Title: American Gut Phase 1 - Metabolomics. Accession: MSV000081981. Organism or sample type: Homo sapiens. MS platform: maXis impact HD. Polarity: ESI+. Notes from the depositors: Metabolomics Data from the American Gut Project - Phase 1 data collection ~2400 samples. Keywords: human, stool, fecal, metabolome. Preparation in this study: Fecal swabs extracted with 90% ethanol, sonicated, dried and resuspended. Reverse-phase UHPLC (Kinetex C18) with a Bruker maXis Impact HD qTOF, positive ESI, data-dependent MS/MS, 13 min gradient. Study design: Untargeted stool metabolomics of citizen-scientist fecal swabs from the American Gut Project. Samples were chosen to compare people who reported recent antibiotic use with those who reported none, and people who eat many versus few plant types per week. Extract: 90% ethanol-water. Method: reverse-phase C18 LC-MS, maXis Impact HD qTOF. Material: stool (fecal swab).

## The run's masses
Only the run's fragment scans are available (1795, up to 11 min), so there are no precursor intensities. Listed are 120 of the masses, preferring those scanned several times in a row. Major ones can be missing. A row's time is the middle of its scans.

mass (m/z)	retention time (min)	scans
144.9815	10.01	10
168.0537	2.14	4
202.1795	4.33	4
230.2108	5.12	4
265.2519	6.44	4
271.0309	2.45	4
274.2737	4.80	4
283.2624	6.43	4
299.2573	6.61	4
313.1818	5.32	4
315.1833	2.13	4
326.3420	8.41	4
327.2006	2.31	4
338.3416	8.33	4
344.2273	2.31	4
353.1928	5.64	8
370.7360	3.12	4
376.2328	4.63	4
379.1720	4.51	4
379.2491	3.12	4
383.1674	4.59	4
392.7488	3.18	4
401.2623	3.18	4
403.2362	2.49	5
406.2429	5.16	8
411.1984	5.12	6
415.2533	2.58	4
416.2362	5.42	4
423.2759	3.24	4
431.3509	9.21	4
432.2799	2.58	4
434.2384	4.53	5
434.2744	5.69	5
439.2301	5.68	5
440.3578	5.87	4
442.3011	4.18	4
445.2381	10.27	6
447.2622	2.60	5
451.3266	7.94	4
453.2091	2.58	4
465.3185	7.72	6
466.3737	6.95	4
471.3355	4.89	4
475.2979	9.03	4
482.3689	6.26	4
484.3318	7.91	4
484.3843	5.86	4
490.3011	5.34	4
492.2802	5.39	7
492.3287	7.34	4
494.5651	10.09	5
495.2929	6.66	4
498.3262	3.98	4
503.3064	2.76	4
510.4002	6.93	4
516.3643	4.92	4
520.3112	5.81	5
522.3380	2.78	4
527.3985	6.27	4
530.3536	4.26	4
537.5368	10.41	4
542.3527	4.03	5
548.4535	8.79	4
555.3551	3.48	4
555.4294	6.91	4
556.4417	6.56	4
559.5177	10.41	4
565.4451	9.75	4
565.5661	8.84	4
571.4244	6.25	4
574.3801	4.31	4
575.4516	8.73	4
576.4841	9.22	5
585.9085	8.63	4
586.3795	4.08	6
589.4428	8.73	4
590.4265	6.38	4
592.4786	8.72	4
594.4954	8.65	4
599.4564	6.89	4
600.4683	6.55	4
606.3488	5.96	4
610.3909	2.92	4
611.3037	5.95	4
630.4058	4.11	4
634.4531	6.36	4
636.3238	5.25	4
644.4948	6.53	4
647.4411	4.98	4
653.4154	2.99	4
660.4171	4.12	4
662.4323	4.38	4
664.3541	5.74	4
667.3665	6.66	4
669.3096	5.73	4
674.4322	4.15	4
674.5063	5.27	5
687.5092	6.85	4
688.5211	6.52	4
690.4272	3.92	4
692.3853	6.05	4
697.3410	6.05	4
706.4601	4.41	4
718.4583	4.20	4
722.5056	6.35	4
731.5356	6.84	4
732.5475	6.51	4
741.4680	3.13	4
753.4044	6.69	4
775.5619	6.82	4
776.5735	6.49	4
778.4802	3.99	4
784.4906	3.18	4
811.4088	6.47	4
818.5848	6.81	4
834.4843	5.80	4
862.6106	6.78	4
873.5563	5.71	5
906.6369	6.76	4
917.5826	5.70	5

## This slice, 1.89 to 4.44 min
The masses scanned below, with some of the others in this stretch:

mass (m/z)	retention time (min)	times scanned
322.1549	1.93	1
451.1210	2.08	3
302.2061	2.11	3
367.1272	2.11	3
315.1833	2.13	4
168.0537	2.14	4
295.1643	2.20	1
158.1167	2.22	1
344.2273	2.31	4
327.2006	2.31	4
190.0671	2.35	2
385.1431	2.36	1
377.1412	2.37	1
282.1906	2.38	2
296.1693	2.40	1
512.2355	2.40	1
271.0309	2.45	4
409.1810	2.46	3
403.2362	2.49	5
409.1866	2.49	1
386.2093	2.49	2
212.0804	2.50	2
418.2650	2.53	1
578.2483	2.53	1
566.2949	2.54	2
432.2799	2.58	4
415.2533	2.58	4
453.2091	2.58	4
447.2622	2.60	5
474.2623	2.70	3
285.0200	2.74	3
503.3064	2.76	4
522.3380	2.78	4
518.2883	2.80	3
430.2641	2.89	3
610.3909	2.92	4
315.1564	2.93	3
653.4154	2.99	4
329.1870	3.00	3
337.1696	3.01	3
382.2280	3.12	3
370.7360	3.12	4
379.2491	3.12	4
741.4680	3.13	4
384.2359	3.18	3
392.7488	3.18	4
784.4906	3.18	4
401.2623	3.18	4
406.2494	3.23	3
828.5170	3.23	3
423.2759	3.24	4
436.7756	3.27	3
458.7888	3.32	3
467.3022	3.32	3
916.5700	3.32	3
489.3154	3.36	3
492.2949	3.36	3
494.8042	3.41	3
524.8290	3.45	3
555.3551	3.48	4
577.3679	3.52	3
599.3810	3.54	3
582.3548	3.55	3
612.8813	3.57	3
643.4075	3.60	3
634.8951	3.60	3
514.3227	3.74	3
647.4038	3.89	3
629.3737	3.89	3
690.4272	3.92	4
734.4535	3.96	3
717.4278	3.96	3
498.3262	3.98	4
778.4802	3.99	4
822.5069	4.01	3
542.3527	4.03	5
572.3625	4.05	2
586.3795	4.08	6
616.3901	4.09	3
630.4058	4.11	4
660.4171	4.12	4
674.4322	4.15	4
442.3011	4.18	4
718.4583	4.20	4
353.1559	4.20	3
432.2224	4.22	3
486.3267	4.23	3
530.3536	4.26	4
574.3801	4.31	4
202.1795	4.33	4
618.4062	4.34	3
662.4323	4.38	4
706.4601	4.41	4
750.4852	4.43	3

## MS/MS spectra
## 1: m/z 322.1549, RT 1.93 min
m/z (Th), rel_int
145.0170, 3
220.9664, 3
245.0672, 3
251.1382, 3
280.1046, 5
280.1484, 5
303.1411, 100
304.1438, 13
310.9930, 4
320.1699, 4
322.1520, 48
Ion formula probably C19H20N3O2+. This scan alone may not settle the call.

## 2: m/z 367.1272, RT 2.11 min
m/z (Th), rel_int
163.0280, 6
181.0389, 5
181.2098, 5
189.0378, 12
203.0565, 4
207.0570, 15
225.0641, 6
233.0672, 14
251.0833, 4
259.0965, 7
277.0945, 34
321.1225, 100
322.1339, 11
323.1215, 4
Ion formula probably C20H19N2O5+. This scan alone may not settle the call.
Fragment ions:
225.0641 C13H9N2O2+
233.0672 C12H11NO4+•
259.0965 C15H15O4+
277.0945 C14H15NO5+•
321.1225 C19H17N2O3+ (CH2O2 lost)

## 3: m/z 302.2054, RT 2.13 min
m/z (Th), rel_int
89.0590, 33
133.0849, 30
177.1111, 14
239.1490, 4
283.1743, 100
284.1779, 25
Likely magnesium adduct ion: MgC16H31O2Na+.

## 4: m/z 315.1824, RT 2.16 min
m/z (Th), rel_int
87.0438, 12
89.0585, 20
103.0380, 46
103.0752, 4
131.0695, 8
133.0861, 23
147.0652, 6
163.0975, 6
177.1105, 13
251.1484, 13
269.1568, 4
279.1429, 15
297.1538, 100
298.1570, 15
Likely magnesium adduct ion: MgC15H31O3S+.

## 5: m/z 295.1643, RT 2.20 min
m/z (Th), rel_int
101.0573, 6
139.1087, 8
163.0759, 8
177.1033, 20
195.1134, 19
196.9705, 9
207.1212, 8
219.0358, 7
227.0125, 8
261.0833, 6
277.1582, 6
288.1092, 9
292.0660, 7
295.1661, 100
Ion formula C15H23N2O4+; adduct and structure open. This scan alone may not settle the call.

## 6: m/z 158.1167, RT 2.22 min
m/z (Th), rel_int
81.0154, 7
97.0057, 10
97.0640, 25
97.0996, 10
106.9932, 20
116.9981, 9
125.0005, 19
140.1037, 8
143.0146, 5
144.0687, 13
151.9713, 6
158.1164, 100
Ion formula C8H16NO2+; adduct and structure open. This scan alone may not settle the call.

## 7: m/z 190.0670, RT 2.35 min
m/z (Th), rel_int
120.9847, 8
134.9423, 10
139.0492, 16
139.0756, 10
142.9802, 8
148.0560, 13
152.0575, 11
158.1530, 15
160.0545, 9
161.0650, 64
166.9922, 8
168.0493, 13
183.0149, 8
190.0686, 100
Neutral losses: C2H2O to 148.0560.

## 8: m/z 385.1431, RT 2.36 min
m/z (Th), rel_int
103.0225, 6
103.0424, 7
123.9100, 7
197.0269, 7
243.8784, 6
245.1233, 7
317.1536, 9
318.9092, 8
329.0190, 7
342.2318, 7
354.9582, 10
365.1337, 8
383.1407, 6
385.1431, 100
Ion formula probably C17H25N2O6S+. This scan alone may not settle the call.

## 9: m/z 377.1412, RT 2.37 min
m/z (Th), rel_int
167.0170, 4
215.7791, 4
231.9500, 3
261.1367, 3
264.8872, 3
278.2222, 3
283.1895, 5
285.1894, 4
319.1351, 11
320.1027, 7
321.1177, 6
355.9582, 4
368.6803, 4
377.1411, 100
Ion formula probably C14H26NaO10+. This scan alone may not settle the call.

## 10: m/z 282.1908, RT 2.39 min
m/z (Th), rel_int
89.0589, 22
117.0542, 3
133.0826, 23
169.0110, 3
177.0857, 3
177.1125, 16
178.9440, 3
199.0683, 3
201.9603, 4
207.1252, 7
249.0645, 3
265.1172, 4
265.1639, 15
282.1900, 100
Ion formula C12H28NO6+; adduct and structure open. This scan alone may not settle the call.

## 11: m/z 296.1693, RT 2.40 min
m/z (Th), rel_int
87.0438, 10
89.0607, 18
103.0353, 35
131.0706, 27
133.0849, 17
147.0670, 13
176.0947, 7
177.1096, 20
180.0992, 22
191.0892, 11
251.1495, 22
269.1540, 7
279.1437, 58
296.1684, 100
Small ions: 131.0706 C6H11O3+, 87.0438 C4H7O2+.

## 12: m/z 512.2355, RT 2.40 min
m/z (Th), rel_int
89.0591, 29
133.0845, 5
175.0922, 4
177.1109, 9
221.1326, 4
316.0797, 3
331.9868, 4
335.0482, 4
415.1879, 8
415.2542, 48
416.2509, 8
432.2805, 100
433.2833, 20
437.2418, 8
Ion formula probably C18H42NO13S+.

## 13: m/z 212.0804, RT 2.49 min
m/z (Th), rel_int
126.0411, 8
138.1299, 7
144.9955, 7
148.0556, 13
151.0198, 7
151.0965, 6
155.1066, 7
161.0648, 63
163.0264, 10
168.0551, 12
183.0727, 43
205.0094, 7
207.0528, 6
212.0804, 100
Ion formula probably C12H10N3O+. This scan alone may not settle the call. Some main peaks are unassigned, so the spectrum may be mixed.

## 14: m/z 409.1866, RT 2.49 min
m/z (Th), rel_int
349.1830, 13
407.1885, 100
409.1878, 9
Ion formula probably C22H25N4O4+. This scan alone may not settle the call. Some main peaks are unassigned, so the spectrum may be mixed.

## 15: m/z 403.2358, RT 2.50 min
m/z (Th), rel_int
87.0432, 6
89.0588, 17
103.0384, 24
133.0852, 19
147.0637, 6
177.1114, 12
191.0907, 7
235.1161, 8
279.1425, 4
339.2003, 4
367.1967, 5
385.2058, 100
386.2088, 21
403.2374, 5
Likely magnesium adduct ion: MgC14H36N4O6Na+.

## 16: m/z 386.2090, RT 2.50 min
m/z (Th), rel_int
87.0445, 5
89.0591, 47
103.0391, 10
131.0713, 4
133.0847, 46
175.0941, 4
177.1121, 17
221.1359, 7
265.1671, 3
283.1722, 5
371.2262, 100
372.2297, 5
Likely magnesium adduct ion: MgC13H34N2O9+. This scan alone may not settle the call.

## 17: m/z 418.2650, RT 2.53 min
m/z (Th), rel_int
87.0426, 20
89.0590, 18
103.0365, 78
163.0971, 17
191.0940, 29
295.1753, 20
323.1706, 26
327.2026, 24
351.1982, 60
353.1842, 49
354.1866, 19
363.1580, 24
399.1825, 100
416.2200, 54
Neutral losses: C3H9NO2 to 327.2026. Small ions: 89.0590 C4H9O2+. Commonly read as 89.0590 (polyethylene glycol unit), though other structures fit.

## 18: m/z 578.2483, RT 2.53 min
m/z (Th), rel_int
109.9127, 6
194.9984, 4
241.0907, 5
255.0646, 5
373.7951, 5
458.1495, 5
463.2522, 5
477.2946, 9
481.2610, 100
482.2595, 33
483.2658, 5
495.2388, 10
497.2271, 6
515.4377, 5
Formula candidates: C30H41KN3O4S+, score 0.47.

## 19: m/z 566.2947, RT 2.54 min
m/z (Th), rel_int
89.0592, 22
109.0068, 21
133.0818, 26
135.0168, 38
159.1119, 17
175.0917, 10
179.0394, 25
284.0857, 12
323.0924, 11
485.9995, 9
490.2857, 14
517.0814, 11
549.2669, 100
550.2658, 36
Ion formula probably C29H44NO10+. This ion alone may not settle the call.
Fragment ions:
89.0592 C4H9O2+
549.2669 C29H41O10+ (NH3 lost)
550.2658 C28H40NO10+ (CH4 lost)

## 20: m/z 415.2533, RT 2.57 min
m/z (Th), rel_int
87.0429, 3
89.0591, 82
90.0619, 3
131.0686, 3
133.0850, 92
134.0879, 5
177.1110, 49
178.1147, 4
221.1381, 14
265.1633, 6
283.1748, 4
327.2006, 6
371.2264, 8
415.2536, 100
Level 2: Nonaethylene glycol | C18H38O10 | [M+H]+ | OCCOCCOCCOCCOCCOCCOCCOCCOCCO. (Organooxygen compounds).
Fragment ions:
87.0429 C4H7O2+
89.0591 C4H9O2+ from *CCOCCO
133.0850 C6H13O3+ from *CCOCCOCCO
221.1381 C10H21O5+ from *CCOCCOCCOCCOCCO
265.1633 C12H25O6+ from *CCOCCOCCOCCOCCOCCO
283.1748 C12H27O7+ from *OCCOCCOCCOCCOCCOCCO
327.2006 C14H31O8+ from *OCCOCCOCCOCCOCCOCCOCCO
371.2264 C16H35O9+ (C2H4O lost)
415.2536 C18H39O10+ (precursor)

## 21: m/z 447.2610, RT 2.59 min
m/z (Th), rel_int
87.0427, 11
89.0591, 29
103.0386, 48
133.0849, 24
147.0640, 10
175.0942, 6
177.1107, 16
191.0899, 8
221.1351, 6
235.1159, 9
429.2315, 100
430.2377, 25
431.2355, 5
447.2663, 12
Small ions: 103.0386 C4H7O3+, 89.0591 C4H9O2+. Commonly read as 89.0591 (polyethylene glycol unit), though other structures fit.

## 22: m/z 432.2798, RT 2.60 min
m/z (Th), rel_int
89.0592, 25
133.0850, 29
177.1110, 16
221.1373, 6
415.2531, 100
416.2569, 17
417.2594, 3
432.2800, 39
Elutes with scan 20, and together they fit one molecule, C18H38O10, as [M+H]+ there and [M+NH4]+ here. Likely Nonaethylene glycol, OCCOCCOCCOCCOCCOCCOCCOCCOCCO (C18H38O10, [M+NH4]+). Class: Organooxygen compounds.
Possible structures for C18H38O10 [M+NH4]+ (probability):
Nonaethylene glycol, OCCOCCOCCOCCOCCOCCOCCOCCOCCO 87%
something else 13%
Fragment ions:
89.0592 C4H9O2+ from *CCOCCO
133.0850 C6H13O3+ from *CCOCCOCCO
221.1373 C10H21O5+ from *CCOCCOCCOCCOCCO
415.2531 C18H39O10+ (NH3 lost)
432.2800 C18H42NO10+ (precursor)

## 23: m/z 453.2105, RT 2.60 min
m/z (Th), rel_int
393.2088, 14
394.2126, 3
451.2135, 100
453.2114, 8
Elutes with scan 20, and together they fit one molecule, C18H38O10, as [M+H]+ there and [M+K]+ here. That would make the ion C18H38KO10+.

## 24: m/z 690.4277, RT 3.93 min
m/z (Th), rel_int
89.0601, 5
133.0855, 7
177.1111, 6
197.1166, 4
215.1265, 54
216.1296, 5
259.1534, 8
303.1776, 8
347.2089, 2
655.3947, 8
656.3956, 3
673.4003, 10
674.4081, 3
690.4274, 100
Ion C31H64NO15+, likely [M+NH4]+ of C31H60O15; structure open.
Possible structures for C31H60O15 [M+NH4]+ (probability):
O=C(O)CCCCCCCC(=O)OCCOCCOCCOCCOCCOCCOCCOCCOCCOCCOCCO (in silico) 19%
something else 81%
Fragment ions:
89.0601 C4H9O2+
133.0855 C6H13O3+
197.1166 C11H17O3+
215.1265 C11H19O4+
259.1534 C13H23O5+
673.4003 C31H61O15+ (NH3 lost)
690.4274 C31H64NO15+ (precursor)

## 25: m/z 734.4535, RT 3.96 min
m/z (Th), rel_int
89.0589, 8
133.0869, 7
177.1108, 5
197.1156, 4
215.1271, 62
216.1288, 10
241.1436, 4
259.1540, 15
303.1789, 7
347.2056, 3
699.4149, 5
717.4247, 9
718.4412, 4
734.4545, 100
Ion C33H68NO16+, likely [M+NH4]+ of C33H64O16; structure open.
Possible structures for C33H64O16 [M+NH4]+ (probability):
O=C(O)CCCCCCCC(=O)OCCOCCOCCOCCOCCOCCOCCOCCOCCOCCOCCOCCO (in silico) 19%
something else 81%
Fragment ions:
89.0589 C4H9O2+
215.1271 C11H19O4+
241.1436 C13H21O4+
259.1540 C13H23O5+
303.1789 C15H27O6+
347.2056 C17H31O7+
699.4149 C33H63O15+ (H2O + NH3 lost)
717.4247 C33H65O16+ (NH3 lost)
734.4545 C33H68NO16+ (precursor)

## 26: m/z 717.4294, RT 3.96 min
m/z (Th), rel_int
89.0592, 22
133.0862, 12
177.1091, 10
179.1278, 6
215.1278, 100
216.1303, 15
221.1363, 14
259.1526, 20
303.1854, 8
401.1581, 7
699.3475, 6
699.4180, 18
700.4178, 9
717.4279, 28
Appears at about the same time as scan 25, and together they fit one molecule, C33H64O16, as [M+NH4]+ there and [M+H]+ here. The ion is then C33H65O16+.
Possible structures for C33H64O16 [M+H]+ (probability):
O=C(O)CCCCCCCC(=O)OCCOCCOCCOCCOCCOCCOCCOCCOCCOCCOCCOCCO (in silico) 21%
something else 79%
Fragment ions:
89.0592 C4H9O2+
133.0862 C6H13O3+
179.1278 C8H19O4+
215.1278 C11H19O4+
259.1526 C13H23O5+
699.4180 C33H63O15+ (H2O lost)
717.4279 C33H65O16+ (precursor)

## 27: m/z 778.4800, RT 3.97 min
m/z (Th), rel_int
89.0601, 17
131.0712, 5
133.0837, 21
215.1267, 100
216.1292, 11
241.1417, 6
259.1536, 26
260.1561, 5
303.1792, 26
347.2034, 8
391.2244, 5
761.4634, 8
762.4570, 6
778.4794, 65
Ion C35H72NO17+, likely [M+NH4]+ of C35H68O17; structure open.
Possible structures for C35H68O17 [M+NH4]+ (probability):
O=C(O)CCCCCCCC(=O)OCCOCCOCCOCCOCCOCCOCCOCCOCCOCCOCCOCCOCCO (in silico) 22%
something else 78%
Fragment ions:
89.0601 C4H9O2+
215.1267 C11H19O4+
241.1417 C13H21O4+
259.1536 C13H23O5+
303.1792 C15H27O6+
391.2244 C26H31O3+
778.4794 C35H72NO17+ (precursor)

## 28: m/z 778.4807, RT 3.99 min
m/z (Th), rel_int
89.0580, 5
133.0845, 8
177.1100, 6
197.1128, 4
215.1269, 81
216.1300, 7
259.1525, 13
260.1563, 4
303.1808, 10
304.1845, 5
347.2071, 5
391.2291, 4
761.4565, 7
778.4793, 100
Ion C35H72NO17+, likely [M+NH4]+ of C35H68O17; structure open.
Possible structures for C35H68O17 [M+NH4]+ (probability):
O=C(O)CCCCCCCC(=O)OCCOCCOCCOCCOCCOCCOCCOCCOCCOCCOCCOCCOCCO (in silico) 22%
something else 78%
Fragment ions:
215.1269 C11H19O4+
259.1525 C13H23O5+
303.1808 C15H27O6+
347.2071 C17H31O7+
778.4793 C35H72NO17+ (precursor)

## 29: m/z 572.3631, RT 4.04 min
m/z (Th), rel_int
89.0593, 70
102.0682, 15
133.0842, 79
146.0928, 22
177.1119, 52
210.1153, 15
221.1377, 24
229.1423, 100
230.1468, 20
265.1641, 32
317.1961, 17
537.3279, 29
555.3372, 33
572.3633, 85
Ion C26H54NO12+, likely [M+NH4]+ of C26H50O12; structure open.
Possible structures for C26H50O12 [M+NH4]+ (probability):
O=C(O)CCCCCCCCC(=O)OCCOCCOCCOCCOCCOCCOCCOCCO (in silico) 17%
O=C(CCCCCCCCC(=O)OCCOCCOCCOCCO)OCCOCCOCCOCCO 4%
something else 79%
Fragment ions:
89.0593 C4H9O2+
221.1377 C10H21O5+
229.1423 C12H21O4+
265.1641 C12H25O6+
537.3279 C26H49O11+ (H2O + NH3 lost)
555.3372 C26H51O12+ (NH3 lost)
572.3633 C26H54NO12+ (precursor)

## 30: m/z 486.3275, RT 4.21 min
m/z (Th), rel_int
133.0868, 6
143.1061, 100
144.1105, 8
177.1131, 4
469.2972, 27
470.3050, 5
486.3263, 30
Ion C22H48NO10+, likely [M+NH4]+ of C22H44O10; structure open.
Possible structures for C22H44O10 [M+NH4]+ (probability):
CCCCCC(=O)OCCOCCOCCOCCOCCOCCOCCOCCO 45%
something else 55%
Fragment ions:
143.1061 C8H15O2+
469.2972 C22H45O10+ (NH3 lost)
486.3263 C22H48NO10+ (precursor)

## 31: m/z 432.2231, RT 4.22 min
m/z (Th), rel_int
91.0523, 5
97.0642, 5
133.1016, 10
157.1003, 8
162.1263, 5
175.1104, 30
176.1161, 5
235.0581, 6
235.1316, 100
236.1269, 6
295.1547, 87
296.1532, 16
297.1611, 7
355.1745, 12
Ion C20H34NO9+, likely [M+NH4]+ of C20H30O9; structure open. Class: Carboxylic acids and derivatives.
Possible structures for C20H30O9 [M+NH4]+ (probability):
C=C(CCOC(C)=O)CC1CC(OC(C)=O)C(OC(C)=O)C(CCOC(C)=O)O1 13%
CC(=O)OC(C)C(OC(C)=O)C(OC(C)=O)C(CCC1CCCC1=O)OC(C)=O (in silico) 3%
something else 84%
Fragment ions:
97.0642 C6H9O+
133.1016 C10H13+
157.1003 C12H13+
175.1104 C12H15O+
235.1316 C14H19O3+
236.1269 C13H18NO3+
295.1547 C16H23O5+
355.1745 C18H27O7+ (C2H7NO2 lost)

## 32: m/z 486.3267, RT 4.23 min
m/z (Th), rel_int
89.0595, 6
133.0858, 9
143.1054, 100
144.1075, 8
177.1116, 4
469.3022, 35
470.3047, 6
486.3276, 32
Ion C22H48NO10+, likely [M+NH4]+ of C22H44O10; structure open.
Possible structures for C22H44O10 [M+NH4]+ (probability):
CCCCCC(=O)OCCOCCOCCOCCOCCOCCOCCOCCO 45%
something else 55%
Fragment ions:
89.0595 C4H9O2+
133.0858 C6H13O3+
143.1054 C8H15O2+
469.3022 C22H45O10+ (NH3 lost)
486.3276 C22H48NO10+ (precursor)

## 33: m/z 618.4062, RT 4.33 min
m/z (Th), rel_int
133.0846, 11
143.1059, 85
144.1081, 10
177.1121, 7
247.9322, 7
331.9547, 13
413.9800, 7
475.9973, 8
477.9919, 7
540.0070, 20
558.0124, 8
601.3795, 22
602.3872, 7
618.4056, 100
Ion C28H60NO13+, likely [M+NH4]+ of C28H56O13; structure open.
Possible structures for C28H56O13 [M+NH4]+ (probability):
CCCCCC(=O)OCCOCCOCCOCCOCCOCCOCCOCCOCCOCCOCCO 50%
CCC(C)(C)C(=O)OCCOCCOCCOCCOCCOCCOCCOCCOCCOCCOCCO 10%
something else 40%
Fragment ions:
143.1059 C8H15O2+
601.3795 C28H57O13+ (NH3 lost)
618.4056 C28H60NO13+ (precursor)

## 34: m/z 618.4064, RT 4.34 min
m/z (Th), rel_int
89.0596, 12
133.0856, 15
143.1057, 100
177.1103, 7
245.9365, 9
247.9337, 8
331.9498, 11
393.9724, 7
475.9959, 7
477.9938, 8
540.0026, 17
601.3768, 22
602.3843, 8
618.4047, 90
Ion C28H60NO13+, likely [M+NH4]+ of C28H56O13; structure open.
Possible structures for C28H56O13 [M+NH4]+ (probability):
CCCCCC(=O)OCCOCCOCCOCCOCCOCCOCCOCCOCCOCCOCCO 50%
CCC(C)(C)C(=O)OCCOCCOCCOCCOCCOCCOCCOCCOCCOCCOCCO 10%
something else 40%
Fragment ions:
89.0596 C4H9O2+
133.0856 C6H13O3+
143.1057 C8H15O2+
601.3768 C28H57O13+ (NH3 lost)
618.4047 C28H60NO13+ (precursor)

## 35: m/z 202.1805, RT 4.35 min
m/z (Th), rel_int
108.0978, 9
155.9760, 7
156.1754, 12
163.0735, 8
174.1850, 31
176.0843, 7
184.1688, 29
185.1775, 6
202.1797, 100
Ion C11H24NO2+, likely [M+H]+ of C11H23NO2; structure open.
Fragment ions:
156.1754 C10H22N+ (CH2O2 lost)
174.1850 C10H24NO+ (CO lost)
184.1688 C11H22NO+ (H2O lost)
202.1797 C11H24NO2+ (precursor)

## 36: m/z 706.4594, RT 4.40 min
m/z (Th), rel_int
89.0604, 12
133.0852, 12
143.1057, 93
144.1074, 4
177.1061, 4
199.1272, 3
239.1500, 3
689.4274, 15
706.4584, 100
Ion C32H68NO15+, likely [M+NH4]+ of C32H64O15; structure open.
Possible structures for C32H64O15 [M+NH4]+ (probability):
CCCCCC(=O)OCCOCCOCCOCCOCCOCCOCCOCCOCCOCCOCCOCCOCCO (in silico) 18%
something else 82%
Fragment ions:
89.0604 C4H9O2+
133.0852 C6H13O3+
143.1057 C8H15O2+
689.4274 C32H65O15+ (NH3 lost)
706.4584 C32H68NO15+ (precursor)

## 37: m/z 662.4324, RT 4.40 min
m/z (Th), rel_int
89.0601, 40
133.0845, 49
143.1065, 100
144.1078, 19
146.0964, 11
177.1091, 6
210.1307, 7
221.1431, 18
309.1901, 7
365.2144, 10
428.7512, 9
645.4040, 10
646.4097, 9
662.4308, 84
Ion formula C30H64NO14+; adduct and structure open.
Fragment ions:
89.0601 C4H9O2+
143.1065 C8H15O2+
146.0964 C10H12N+
309.1901 C14H29O7+
645.4040 C30H61O14+ (NH3 lost)
662.4308 C30H64NO14+ (precursor)

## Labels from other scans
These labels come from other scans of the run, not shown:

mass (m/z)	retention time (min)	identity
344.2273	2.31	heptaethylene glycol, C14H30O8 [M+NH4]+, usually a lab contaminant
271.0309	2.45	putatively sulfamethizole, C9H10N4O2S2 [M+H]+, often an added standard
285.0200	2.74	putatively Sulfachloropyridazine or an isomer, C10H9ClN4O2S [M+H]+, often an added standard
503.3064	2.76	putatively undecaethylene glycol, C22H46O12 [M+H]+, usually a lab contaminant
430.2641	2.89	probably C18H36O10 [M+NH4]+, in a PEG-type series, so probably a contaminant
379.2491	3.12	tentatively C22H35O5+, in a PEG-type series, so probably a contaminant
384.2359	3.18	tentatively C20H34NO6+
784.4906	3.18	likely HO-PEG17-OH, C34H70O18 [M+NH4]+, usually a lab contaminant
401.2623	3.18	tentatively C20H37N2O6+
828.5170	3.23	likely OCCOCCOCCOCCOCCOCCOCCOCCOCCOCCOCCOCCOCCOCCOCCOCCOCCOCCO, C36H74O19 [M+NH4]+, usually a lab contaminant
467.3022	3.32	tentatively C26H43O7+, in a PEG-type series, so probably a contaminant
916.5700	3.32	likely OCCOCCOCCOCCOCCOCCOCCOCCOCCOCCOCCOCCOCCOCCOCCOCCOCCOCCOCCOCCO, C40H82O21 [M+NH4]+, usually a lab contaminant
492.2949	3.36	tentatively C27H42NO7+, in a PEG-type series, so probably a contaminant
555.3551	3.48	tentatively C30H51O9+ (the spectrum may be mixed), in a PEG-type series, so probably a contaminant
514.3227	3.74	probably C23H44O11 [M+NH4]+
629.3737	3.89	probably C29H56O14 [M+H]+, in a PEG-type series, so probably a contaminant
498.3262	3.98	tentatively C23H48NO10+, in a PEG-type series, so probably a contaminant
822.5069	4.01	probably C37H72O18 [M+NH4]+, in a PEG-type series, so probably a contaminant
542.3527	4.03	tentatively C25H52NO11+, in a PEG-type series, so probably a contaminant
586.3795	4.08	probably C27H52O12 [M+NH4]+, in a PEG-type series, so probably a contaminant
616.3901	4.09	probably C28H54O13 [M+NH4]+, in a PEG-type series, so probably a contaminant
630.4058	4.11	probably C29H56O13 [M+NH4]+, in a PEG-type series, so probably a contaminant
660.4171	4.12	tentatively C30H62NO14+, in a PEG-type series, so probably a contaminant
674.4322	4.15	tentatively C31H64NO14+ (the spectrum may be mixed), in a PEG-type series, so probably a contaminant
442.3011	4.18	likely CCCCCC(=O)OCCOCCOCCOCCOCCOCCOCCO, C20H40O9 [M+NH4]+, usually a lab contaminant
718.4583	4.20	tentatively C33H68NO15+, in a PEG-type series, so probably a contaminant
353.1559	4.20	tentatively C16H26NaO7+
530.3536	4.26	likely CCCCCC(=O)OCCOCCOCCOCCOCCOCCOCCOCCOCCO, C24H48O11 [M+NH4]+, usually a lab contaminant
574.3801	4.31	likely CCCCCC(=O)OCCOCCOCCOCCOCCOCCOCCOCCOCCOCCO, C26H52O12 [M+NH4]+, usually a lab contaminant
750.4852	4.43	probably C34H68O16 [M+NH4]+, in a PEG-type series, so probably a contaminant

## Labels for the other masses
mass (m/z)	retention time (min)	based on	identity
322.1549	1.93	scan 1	tentatively C19H20N3O2+
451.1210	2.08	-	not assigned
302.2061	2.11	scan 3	probably a magnesium adduct ion
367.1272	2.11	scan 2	tentatively C20H19N2O5+
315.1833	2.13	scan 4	probably a magnesium adduct ion
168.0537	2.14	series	probably an ethoxylated polymer, one of a series with steps of C2H4O
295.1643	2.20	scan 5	probably C15H23N2O4+
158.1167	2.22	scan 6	probably C8H16NO2+
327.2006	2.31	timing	probably [M+H]+ of the molecule that gives 344.2273 (heptaethylene glycol), usually a lab contaminant
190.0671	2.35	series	probably an ethoxylated polymer, one of a series with steps of C2H4O
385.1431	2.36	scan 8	tentatively C17H25N2O6S+
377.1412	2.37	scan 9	tentatively C14H26NaO10+
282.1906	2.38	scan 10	probably C12H28NO6+
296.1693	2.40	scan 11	not assigned
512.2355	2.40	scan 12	tentatively C18H42NO13S+
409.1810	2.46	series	probably an ethoxylated polymer, one of a series with steps of C2H4O
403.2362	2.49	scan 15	probably a magnesium adduct ion
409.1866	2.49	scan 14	tentatively C22H25N4O4+ (the spectrum may be mixed)
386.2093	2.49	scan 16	probably a magnesium adduct ion
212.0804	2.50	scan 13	tentatively C12H10N3O+ (the spectrum may be mixed)
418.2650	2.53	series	probably an ethoxylated polymer, one of a series with steps of C2H4O
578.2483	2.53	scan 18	not assigned
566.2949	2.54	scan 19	tentatively C29H44NO10+
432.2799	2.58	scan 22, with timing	probably [M+NH4]+ of the molecule that gives 415.2533 (putatively Nonaethylene glycol), usually a lab contaminant
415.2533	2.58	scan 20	putatively Nonaethylene glycol, C18H38O10 [M+H]+, usually a lab contaminant
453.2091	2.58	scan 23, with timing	probably [M+K]+ of the molecule that gives 415.2533 (putatively Nonaethylene glycol), usually a lab contaminant
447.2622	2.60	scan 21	not assigned
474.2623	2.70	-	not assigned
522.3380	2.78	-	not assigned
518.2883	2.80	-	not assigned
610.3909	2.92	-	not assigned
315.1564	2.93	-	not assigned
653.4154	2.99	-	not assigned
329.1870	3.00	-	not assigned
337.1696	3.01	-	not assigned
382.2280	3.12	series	probably an ethoxylated polymer, one of a series with steps of C2H4O
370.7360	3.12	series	probably an ethoxylated polymer, one of a series with steps of C2H4O
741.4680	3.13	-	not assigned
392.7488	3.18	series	probably an ethoxylated polymer, one of a series with steps of C2H4O
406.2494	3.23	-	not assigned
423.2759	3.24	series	probably an ethoxylated polymer, one of a series with steps of C2H4O
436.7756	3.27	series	probably an ethoxylated polymer, one of a series with steps of C2H4O
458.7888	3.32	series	probably an ethoxylated polymer, one of a series with steps of C2H4O
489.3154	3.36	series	probably an ethoxylated polymer, one of a series with steps of C2H4O
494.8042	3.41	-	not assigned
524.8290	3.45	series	probably an ethoxylated polymer, one of a series with steps of C2H4O
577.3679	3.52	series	probably an ethoxylated polymer, one of a series with steps of C2H4O
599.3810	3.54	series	probably an ethoxylated polymer, one of a series with steps of C2H4O
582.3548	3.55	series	probably an ethoxylated polymer, one of a series with steps of C2H4O
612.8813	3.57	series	probably an ethoxylated polymer, one of a series with steps of C2H4O
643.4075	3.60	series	probably an ethoxylated polymer, one of a series with steps of C2H4O
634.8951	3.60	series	probably an ethoxylated polymer, one of a series with steps of C2H4O
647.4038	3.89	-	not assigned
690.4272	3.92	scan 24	probably C31H60O15 [M+NH4]+, in a PEG-type series, so probably a contaminant
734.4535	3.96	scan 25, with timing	probably [M+NH4]+ of the molecule that gives 717.4278 (C33H64O16), in a PEG-type series, so probably a contaminant
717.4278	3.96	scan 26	probably C33H64O16 [M+H]+, in a PEG-type series, so probably a contaminant
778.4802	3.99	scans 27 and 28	probably C35H68O17 [M+NH4]+, in a PEG-type series, so probably a contaminant
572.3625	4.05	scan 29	probably C26H50O12 [M+NH4]+, in a PEG-type series, so probably a contaminant
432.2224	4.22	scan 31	probably C20H30O9 [M+NH4]+
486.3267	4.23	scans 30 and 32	probably C22H44O10 [M+NH4]+, in a PEG-type series, so probably a contaminant
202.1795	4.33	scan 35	probably C11H23NO2 [M+H]+
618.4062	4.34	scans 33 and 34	probably C28H56O13 [M+NH4]+, in a PEG-type series, so probably a contaminant
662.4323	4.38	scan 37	C30H64NO14+, in a PEG-type series, so probably a contaminant
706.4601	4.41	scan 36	probably C32H64O15 [M+NH4]+, in a PEG-type series, so probably a contaminant

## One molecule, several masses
- At 2.31 min, 2 masses probably come from one molecule, heptaethylene glycol (C14H30O8), usually a lab contaminant: 344.2273 [M+NH4]+ and 327.2006 [M+H]+.
- At 2.58 min, 3 masses probably come from one molecule, putatively Nonaethylene glycol (C18H38O10), usually a lab contaminant: 415.2533 [M+H]+, 432.2799 [M+NH4]+ and 453.2091 [M+K]+.
- At 3.96 min, 2 masses probably come from one molecule, C33H64O16, in a PEG-type series, so probably a contaminant: 717.4278 [M+H]+ and 734.4535 [M+NH4]+.